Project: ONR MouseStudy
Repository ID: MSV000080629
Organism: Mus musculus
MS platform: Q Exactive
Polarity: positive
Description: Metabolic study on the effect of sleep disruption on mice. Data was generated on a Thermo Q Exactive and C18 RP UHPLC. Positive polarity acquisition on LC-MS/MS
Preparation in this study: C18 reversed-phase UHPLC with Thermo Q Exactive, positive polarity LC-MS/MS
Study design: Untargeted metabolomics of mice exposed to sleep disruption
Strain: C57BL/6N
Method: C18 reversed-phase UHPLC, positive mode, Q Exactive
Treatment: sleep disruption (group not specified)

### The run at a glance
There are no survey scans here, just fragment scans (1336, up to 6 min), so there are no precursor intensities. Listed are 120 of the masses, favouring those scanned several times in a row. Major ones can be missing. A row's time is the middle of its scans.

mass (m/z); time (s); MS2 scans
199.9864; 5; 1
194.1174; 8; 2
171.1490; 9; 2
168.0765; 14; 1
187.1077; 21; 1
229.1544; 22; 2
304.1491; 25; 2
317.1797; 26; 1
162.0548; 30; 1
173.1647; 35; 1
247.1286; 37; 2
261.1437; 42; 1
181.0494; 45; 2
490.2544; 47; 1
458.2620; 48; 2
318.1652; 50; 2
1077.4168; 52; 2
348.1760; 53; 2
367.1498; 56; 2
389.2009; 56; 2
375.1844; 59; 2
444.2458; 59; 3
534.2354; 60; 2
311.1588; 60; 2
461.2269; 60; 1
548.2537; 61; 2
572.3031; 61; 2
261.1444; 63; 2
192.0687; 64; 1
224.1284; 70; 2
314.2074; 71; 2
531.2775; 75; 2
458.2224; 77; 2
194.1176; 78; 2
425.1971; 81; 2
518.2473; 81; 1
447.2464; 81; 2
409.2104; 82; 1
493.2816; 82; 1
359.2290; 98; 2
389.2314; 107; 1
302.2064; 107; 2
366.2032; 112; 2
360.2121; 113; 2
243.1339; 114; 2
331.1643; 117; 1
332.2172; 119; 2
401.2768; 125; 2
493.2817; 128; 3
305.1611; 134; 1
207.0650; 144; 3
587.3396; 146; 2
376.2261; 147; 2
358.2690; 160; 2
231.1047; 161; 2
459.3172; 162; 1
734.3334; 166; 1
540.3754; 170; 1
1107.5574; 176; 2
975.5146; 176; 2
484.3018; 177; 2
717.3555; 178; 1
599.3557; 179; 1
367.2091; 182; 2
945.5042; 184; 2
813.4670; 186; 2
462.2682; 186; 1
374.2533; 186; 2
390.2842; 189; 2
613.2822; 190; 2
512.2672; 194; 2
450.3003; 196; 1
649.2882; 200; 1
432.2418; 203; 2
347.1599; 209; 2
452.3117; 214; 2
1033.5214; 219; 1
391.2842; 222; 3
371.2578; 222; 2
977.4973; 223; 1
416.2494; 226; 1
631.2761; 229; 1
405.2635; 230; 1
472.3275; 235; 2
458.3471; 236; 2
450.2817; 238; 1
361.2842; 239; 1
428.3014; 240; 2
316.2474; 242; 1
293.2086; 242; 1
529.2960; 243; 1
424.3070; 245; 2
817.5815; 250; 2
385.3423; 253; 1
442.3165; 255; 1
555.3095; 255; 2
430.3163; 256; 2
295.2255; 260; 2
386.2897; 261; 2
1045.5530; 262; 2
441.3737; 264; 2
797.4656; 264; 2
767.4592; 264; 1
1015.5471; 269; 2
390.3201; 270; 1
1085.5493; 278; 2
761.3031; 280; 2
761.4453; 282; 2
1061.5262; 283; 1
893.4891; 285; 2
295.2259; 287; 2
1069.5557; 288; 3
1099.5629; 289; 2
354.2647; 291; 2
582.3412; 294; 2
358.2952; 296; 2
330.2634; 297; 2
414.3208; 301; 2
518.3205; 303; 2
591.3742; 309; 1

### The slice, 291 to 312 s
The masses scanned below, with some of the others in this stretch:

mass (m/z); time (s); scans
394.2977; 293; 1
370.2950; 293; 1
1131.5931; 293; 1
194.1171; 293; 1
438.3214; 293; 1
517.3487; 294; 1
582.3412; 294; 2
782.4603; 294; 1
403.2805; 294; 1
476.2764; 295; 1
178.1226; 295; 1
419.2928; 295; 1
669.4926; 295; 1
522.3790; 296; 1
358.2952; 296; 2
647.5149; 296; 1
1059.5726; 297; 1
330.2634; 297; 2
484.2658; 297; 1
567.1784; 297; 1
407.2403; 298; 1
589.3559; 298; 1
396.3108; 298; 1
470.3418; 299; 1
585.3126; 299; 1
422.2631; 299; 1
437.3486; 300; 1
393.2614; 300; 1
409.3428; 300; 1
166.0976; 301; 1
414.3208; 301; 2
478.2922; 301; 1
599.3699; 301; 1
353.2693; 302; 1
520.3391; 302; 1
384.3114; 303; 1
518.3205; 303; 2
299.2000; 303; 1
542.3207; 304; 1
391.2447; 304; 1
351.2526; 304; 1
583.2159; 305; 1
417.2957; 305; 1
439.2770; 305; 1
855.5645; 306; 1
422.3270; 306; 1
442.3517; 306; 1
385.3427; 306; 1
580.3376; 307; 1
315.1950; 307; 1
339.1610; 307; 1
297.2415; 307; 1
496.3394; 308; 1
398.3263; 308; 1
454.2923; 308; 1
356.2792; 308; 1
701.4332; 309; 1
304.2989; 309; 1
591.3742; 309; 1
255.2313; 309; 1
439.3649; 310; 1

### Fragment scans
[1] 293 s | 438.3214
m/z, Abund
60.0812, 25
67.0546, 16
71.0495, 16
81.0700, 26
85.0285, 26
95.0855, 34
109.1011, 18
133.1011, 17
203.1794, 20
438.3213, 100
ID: Level 3: CAR 18:3;O | C25H43NO5 | [M+H]+. The places of the oxygens and of any double bond are not determined.
Assigned peaks: 60.0812 = C3H10N+; 67.0546 = C5H7+; 71.0495 = C4H7O+; 81.0700 = C6H9+; 85.0285 = C4H5O2+; 95.0855 = C7H11+; 109.1011 = C8H13+; 133.1011 = C10H13+; 203.1794 = C15H23+; 438.3213 = C25H44NO5+ precursor

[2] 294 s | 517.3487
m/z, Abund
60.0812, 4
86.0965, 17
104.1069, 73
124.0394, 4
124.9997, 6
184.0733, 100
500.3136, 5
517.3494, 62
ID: By mass alone: 104.1069 C5H14NO+, 86.0965 C5H12N+. Often a marker: 104.1069 (choline); isomers are possible.

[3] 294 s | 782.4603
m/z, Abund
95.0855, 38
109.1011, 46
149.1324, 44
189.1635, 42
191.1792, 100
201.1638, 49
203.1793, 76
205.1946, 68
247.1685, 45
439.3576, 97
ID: By mass alone: 149.1324 C11H17+, 109.1011 C8H13+, 95.0855 C7H11+.

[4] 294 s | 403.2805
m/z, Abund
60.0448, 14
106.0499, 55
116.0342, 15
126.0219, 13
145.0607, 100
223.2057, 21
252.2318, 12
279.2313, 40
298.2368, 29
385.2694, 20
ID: Likely formula C20H38N2O6 ([M+H]+, ion C20H39N2O6+). Confidence 0.99. Class: Carboxylic acids and derivatives.
Candidates for C20H38N2O6 [M+H]+, with the chance of each: CCCCCCCCCCCCC(O)CC(=O)NCC(=O)NC(CO)C(=O)O (in silico) (0.08); CC(C)CCCCCCCCCC(O)CC(=O)NCC(=O)NC(CO)C(=O)O (in silico) (0.07); something else (0.85)
Assigned peaks: 60.0448 = C2H6NO+; 106.0499 = C3H8NO3+; 116.0342 = C4H6NO3+; 145.0607 = C5H9N2O3+; 223.2057 = C15H27O+; 252.2318 = C16H30NO+; 279.2313 = C18H31O2+; 298.2368 = C17H32NO3+; 385.2694 = C20H37N2O5+ (H2O lost)

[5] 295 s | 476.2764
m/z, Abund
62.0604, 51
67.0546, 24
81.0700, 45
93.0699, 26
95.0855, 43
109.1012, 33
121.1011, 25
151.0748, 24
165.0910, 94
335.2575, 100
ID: Appears at about the same time as scan 1, and together they fit one molecule, C25H43NO5, as [M+H]+ there and [M+K]+ here. Going by this scan only: [M+H]+ of LPE 18:3, C23H42NO7P (rule-based lipid annotation).
Assigned peaks: 62.0604 = C2H8NO+; 67.0546 = C5H7+; 81.0700 = C6H9+; 93.0699 = C7H9+; 95.0855 = C7H11+; 109.1012 = C8H13+; 121.1011 = C9H13+; 151.0748 = C9H11O2+; 165.0910 = C10H13O2+; 335.2575 = C21H35O3+

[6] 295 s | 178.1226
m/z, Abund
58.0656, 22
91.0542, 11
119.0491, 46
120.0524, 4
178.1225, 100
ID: Composition C11H16NO+; not identified further. Confidence 1.00. Class: Benzene and substituted derivatives.
Candidates for C11H16NO [M]+, with the chance of each: (3-formylphenyl)methyl-trimethylazanium, C[N+](C)(C)Cc1cccc(C=O)c1 (0.34); (2-formylphenyl)methyl-trimethylazanium, C[N+](C)(C)Cc1ccccc1C=O (0.27); trimethyl(phenacyl)azanium, C[N+](C)(C)CC(=O)c1ccccc1 (0.16); (4-formylphenyl)methyl-trimethylazanium, C[N+](C)(C)Cc1ccc(C=O)cc1 (0.04); something else (0.19)
Assigned peaks: 58.0656 = C3H8N+; 91.0542 = C7H7+ (C4H9NO lost); 119.0491 = C8H7O+ (C3H9N lost); 178.1225 = C11H16NO+ precursor

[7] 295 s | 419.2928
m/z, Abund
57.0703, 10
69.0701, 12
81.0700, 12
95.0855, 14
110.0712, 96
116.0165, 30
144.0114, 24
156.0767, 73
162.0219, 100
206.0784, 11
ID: By mass alone: 156.0767 C6H10N3O2+, 110.0712 C5H8N3+, 95.0855 C7H11+, 81.0700 C6H9+, 69.0701 C5H9+, 57.0703 C4H9+. Often a marker: 110.0712 (histidine immonium); isomers are possible.

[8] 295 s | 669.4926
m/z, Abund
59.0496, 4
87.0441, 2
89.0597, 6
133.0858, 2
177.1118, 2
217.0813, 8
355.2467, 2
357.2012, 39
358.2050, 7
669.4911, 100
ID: Best ion formula, uncertain: C36H70NaO9+. Another ion of the same compound would help confirm this.

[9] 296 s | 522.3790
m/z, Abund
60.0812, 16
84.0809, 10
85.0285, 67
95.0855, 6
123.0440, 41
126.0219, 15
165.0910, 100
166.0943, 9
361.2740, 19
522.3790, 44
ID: Likely formula C30H51NO6 ([M+H]+, ion C30H52NO6+). A better scan would help confirm this. Confidence 0.77.
Candidates for C30H51NO6 [M+H]+, with the chance of each: C[N+](C)(C)CC(CC(=O)[O-])OC(=O)CCCCCCCCCCCCCCCCc1cc(O)cc(O)c1 (in silico) (0.10); CC(CCCCCCCCCCCCCCc1cc(O)cc(O)c1)C(=O)OC(CC(=O)[O-])C[N+](C)(C)C (in silico) (0.03); something else (0.87)
Assigned peaks: 60.0812 = C3H10N+; 84.0809 = C5H10N+; 85.0285 = C4H5O2+; 95.0855 = C7H11+; 123.0440 = C7H7O2+; 165.0910 = C10H13O2+; 361.2740 = C23H37O3+; 522.3790 = C30H52NO6+ precursor

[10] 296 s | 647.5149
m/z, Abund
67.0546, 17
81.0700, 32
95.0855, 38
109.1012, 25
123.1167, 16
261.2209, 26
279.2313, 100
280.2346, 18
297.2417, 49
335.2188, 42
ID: By mass alone: 123.1167 C9H15+, 109.1012 C8H13+, 95.0855 C7H11+, 81.0700 C6H9+, 67.0546 C5H7+.

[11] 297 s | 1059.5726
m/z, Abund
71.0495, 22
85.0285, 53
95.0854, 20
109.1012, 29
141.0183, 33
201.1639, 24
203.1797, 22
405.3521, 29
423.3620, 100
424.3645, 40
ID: Composition C53H87O21+; not identified further. Confidence 0.99.
Assigned peaks: 71.0495 = C4H7O+; 85.0285 = C4H5O2+; 95.0854 = C7H11+; 109.1012 = C8H13+; 141.0183 = C6H5O4+; 201.1639 = C15H21+; 203.1797 = C15H23+; 405.3521 = C30H45+; 423.3620 = C30H47O+

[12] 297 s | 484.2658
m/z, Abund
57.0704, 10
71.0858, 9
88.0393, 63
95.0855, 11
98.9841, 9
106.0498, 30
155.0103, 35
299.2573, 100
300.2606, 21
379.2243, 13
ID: Tentatively the lipid LPS 15:0 (C21H42NO9P, [M+H]+). Confidence 0.60.
Assigned peaks: 57.0704 = C4H9+; 71.0858 = C5H11+; 88.0393 = C3H6NO2+; 95.0855 = C7H11+; 98.9841 = H4O4P+; 106.0498 = C3H8NO3+; 155.0103 = C3H8O5P+; 299.2573 = C18H35O3+; 379.2243 = C18H36O6P+

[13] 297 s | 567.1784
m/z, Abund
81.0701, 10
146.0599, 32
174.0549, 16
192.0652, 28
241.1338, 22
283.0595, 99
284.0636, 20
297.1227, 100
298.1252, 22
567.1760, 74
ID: By mass alone: 81.0701 C6H9+. Candidate ion formulas, none certain: C18H36N2O16P+ 0.16; C29H31N2O8S+ 0.10.

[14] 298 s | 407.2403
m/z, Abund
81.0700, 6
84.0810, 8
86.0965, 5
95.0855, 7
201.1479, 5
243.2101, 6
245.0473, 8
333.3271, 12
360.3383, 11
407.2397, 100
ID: By mass alone: 95.0855 C7H11+, 86.0965 C5H12N+, 84.0810 C5H10N+, 81.0700 C6H9+. Often a marker: 86.0965 (leucine or isoleucine immonium), 84.0810 (lysine or pipecolate immonium); isomers are possible.

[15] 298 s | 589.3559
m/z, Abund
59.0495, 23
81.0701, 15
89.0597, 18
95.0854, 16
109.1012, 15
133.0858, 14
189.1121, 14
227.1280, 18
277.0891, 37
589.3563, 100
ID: By mass alone: 133.0858 C6H13O3+, 109.1012 C8H13+, 95.0854 C7H11+, 89.0597 C4H9O2+, 81.0701 C6H9+, 59.0495 C3H7O+. Often a marker: 133.0858 (polyethylene glycol unit), 89.0597 (polyethylene glycol unit); isomers are possible.

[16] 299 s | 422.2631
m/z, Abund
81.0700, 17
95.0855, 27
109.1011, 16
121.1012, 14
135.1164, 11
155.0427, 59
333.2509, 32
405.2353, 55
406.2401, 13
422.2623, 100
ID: [M+Na]+ of C20H37N3O5; a weak lead is CCCCCCCCCCCCCC(=O)NCC(=O)NC(CC(N)=O)C(=O)O or something close to it. Confidence 0.51. Class: Carboxylic acids and derivatives.
Candidates for C20H37N3O5 [M+Na]+, with the chance of each: CCCCCCCCCCCCCC(=O)NCC(=O)NC(CC(N)=O)C(=O)O (0.12); something else (0.88)
Assigned peaks: 81.0700 = C6H9+; 95.0855 = C7H11+; 109.1011 = C8H13+; 121.1012 = C9H13+; 135.1164 = C10H15+; 155.0427 = C4H8N2NaO3+; 333.2509 = C18H34N2NaO2+ (C2H3NO3 lost); 405.2353 = C20H34N2NaO5+ (NH3 lost); 422.2623 = C20H37N3NaO5+ precursor

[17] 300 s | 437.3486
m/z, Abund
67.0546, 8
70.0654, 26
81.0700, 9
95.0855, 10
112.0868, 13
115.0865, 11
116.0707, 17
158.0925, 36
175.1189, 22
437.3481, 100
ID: Likely formula C24H44N4O3 ([M+H]+, ion C24H45N4O3+). Confidence 0.96. Class: Carboxylic acids and derivatives.
Assigned peaks: 67.0546 = C5H7+; 70.0654 = C4H8N+; 81.0700 = C6H9+; 95.0855 = C7H11+; 112.0868 = C5H10N3+; 115.0865 = C5H11N2O+; 116.0707 = C5H10NO2+; 158.0925 = C6H12N3O2+; 175.1189 = C6H15N4O2+; 437.3481 = C24H45N4O3+ precursor

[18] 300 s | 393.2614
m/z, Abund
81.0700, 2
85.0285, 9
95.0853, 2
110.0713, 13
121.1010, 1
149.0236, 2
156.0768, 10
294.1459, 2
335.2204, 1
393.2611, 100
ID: Best ion formula, uncertain: C21H38NaO5+. A better scan would help confirm this.

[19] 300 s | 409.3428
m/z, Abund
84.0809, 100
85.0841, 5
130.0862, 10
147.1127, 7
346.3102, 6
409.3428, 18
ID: Likely formula C24H44N2O3 ([M+H]+, ion C24H45N2O3+). Confidence 0.99. Class: Carboxylic acids and derivatives.
Assigned peaks: 84.0809 = C5H10N+; 130.0862 = C6H12NO2+; 147.1127 = C6H15N2O2+; 346.3102 = C23H40NO+ (CH5NO2 lost); 409.3428 = C24H45N2O3+ precursor

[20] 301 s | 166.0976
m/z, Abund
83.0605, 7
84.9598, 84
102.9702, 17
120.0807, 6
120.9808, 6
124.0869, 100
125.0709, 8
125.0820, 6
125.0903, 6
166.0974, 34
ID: Best ion formula, uncertain: C8H12N3O+.

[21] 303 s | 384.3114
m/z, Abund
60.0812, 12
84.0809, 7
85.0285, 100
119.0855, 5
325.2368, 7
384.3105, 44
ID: Fragments are those of a acylcarnitine. Mass fits CAR 15:1, C22H41NO4, as [M+H]+.
Assigned peaks: 60.0812 = C3H10N+; 84.0809 = C5H10N+; 85.0285 = C4H5O2+; 119.0855 = C9H11+; 325.2368 = C19H33O4+ (C3H9N lost); 384.3105 = C22H42NO4+ precursor

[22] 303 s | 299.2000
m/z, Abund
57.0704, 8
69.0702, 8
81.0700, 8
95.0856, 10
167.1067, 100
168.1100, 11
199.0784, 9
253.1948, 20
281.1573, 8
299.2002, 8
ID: Best ion formula, uncertain: C20H27O2+. Confidence 0.88.
Assigned peaks: 57.0704 = C4H9+; 69.0702 = C5H9+; 81.0700 = C6H9+; 95.0856 = C7H11+; 167.1067 = C10H15O2+; 253.1948 = C19H25+ (CH2O2 lost); 299.2002 = C20H27O2+ precursor

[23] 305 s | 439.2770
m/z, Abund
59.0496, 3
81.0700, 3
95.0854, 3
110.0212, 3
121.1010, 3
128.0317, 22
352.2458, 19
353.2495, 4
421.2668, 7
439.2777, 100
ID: Best ion formula, uncertain: C21H40N2NaO6+. Confidence 0.55.
Assigned peaks: 59.0496 = C3H7O+; 81.0700 = C6H9+; 95.0854 = C7H11+; 110.0212 = C3H5NNaO2+; 121.1010 = C9H13+; 128.0317 = C3H7NNaO3+; 352.2458 = C18H35NNaO4+ (C3H5NO2 lost); 421.2668 = C21H38N2NaO5+ (H2O lost); 439.2777 = C21H40N2NaO6+ precursor

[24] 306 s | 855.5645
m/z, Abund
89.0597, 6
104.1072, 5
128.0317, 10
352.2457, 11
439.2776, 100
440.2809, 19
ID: Likely formula C21H40N2O6 ([2M+Na]+, ion C42H80N4NaO12+). Confidence 0.91. Class: Carboxylic acids and derivatives. Another ion of the same compound would help confirm this.
Assigned peaks: 104.1072 = C5H14NO+; 128.0317 = C3H7NNaO3+

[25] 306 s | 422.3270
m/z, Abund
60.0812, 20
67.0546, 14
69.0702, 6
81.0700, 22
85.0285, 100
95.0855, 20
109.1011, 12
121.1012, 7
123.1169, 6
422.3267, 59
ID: Lipid: CAR 18:3 (C25H43NO4, [M+H]+).
Assigned peaks: 60.0812 = C3H10N+; 67.0546 = C5H7+; 69.0702 = C5H9+; 81.0700 = C6H9+; 85.0285 = C4H5O2+; 95.0855 = C7H11+; 109.1011 = C8H13+; 121.1012 = C9H13+; 123.1169 = C9H15+; 422.3267 = C25H44NO4+ precursor

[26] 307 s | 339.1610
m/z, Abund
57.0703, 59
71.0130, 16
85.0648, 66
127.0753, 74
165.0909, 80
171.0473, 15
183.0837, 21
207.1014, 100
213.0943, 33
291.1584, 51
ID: Neutral losses: CH4S to 291.1584. By mass alone: 127.0753 C7H11O2+, 85.0648 C5H9O+, 71.0130 C3H3O2+, 57.0703 C4H9+. Candidate ion formulas, none certain: C18H27O4S+ 0.09.

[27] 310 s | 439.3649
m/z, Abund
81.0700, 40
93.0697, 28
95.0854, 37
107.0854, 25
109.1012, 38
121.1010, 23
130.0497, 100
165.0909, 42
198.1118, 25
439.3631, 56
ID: By mass alone: 130.0497 C5H8NO3+, 121.1010 C9H13+, 109.1012 C8H13+, 107.0854 C8H11+, 95.0854 C7H11+, 93.0697 C7H9+, 81.0700 C6H9+.

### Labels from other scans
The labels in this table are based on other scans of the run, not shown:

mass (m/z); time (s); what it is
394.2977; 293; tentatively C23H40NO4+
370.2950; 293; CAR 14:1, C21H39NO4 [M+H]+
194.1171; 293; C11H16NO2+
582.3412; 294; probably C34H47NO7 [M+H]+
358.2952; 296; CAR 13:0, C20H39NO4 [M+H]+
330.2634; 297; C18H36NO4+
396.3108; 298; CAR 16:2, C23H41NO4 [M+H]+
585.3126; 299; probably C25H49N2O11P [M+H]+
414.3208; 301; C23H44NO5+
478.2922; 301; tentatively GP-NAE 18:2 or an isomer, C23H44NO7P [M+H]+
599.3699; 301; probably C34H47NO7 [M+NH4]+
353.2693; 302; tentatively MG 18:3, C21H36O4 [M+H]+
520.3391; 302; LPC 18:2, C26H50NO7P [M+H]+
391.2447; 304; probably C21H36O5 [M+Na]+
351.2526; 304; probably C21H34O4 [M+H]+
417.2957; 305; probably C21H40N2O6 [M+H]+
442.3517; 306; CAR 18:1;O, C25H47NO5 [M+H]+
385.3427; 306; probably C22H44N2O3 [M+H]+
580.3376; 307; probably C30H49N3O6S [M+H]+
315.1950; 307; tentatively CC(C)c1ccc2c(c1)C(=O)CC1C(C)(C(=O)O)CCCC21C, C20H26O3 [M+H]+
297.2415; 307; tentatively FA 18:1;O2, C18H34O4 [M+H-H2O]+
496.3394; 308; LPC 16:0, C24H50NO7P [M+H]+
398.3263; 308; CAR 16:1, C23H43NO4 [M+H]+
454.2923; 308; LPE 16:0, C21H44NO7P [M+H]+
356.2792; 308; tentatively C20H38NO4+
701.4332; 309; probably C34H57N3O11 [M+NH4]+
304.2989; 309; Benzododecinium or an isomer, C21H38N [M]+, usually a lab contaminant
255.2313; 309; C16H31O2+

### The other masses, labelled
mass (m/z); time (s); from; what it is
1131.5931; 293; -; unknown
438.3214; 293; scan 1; CAR 18:3;O, C25H43NO5 [M+H]+
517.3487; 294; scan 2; unknown
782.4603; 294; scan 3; unknown
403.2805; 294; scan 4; probably C20H38N2O6 [M+H]+
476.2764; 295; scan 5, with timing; LPE 18:3, C23H42NO7P [M+H]+, though it may just be [M+K]+ of the molecule that gives 438.3214 (CAR 18:3;O)
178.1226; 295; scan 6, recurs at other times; C11H16NO+ (perhaps background, or a peak's tail)
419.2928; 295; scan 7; unknown
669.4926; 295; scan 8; tentatively C36H70NaO9+
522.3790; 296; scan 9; probably C30H51NO6 [M+H]+
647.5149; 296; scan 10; unknown
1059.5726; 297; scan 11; C53H87O21+
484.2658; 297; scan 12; tentatively LPS 15:0, C21H42NO9P [M+H]+
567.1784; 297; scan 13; unknown
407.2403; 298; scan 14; unknown
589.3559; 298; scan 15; unknown
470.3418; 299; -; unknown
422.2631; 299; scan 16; tentatively CCCCCCCCCCCCCC(=O)NCC(=O)NC(CC(N)=O)C(=O)O or an isomer, C20H37N3O5 [M+Na]+
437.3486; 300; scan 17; probably C24H44N4O3 [M+H]+
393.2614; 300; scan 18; tentatively C21H38NaO5+
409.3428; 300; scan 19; probably C24H44N2O3 [M+H]+
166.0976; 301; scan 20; tentatively C8H12N3O+
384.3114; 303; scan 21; CAR 15:1, C22H41NO4 [M+H]+
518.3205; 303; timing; probably [M+Na]+ of the molecule that gives 496.3394 (LPC 16:0)
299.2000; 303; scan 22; tentatively C20H27O2+
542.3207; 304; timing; probably [M+Na]+ of the molecule that gives 520.3391 (LPC 18:2)
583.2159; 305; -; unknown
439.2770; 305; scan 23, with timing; probably [M+Na]+ of the molecule that gives 417.2957 (C21H40N2O6)
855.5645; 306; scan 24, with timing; probably [2M+Na]+ of the molecule that gives 417.2957 (C21H40N2O6)
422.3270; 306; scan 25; CAR 18:3, C25H43NO4 [M+H]+
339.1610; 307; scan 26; unknown
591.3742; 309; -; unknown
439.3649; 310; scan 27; unknown

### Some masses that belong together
- At 302 s, 2 masses probably come from one molecule, LPC 18:2 (C26H50NO7P): 520.3391 [M+H]+ and 542.3207 [M+Na]+.
- At 305 s, 3 masses probably come from one molecule, C21H40N2O6: 417.2957 [M+H]+, 439.2770 [M+Na]+ and 855.5645 [2M+Na]+.
- At 308 s, 2 masses probably come from one molecule, LPC 16:0 (C24H50NO7P): 496.3394 [M+H]+ and 518.3205 [M+Na]+.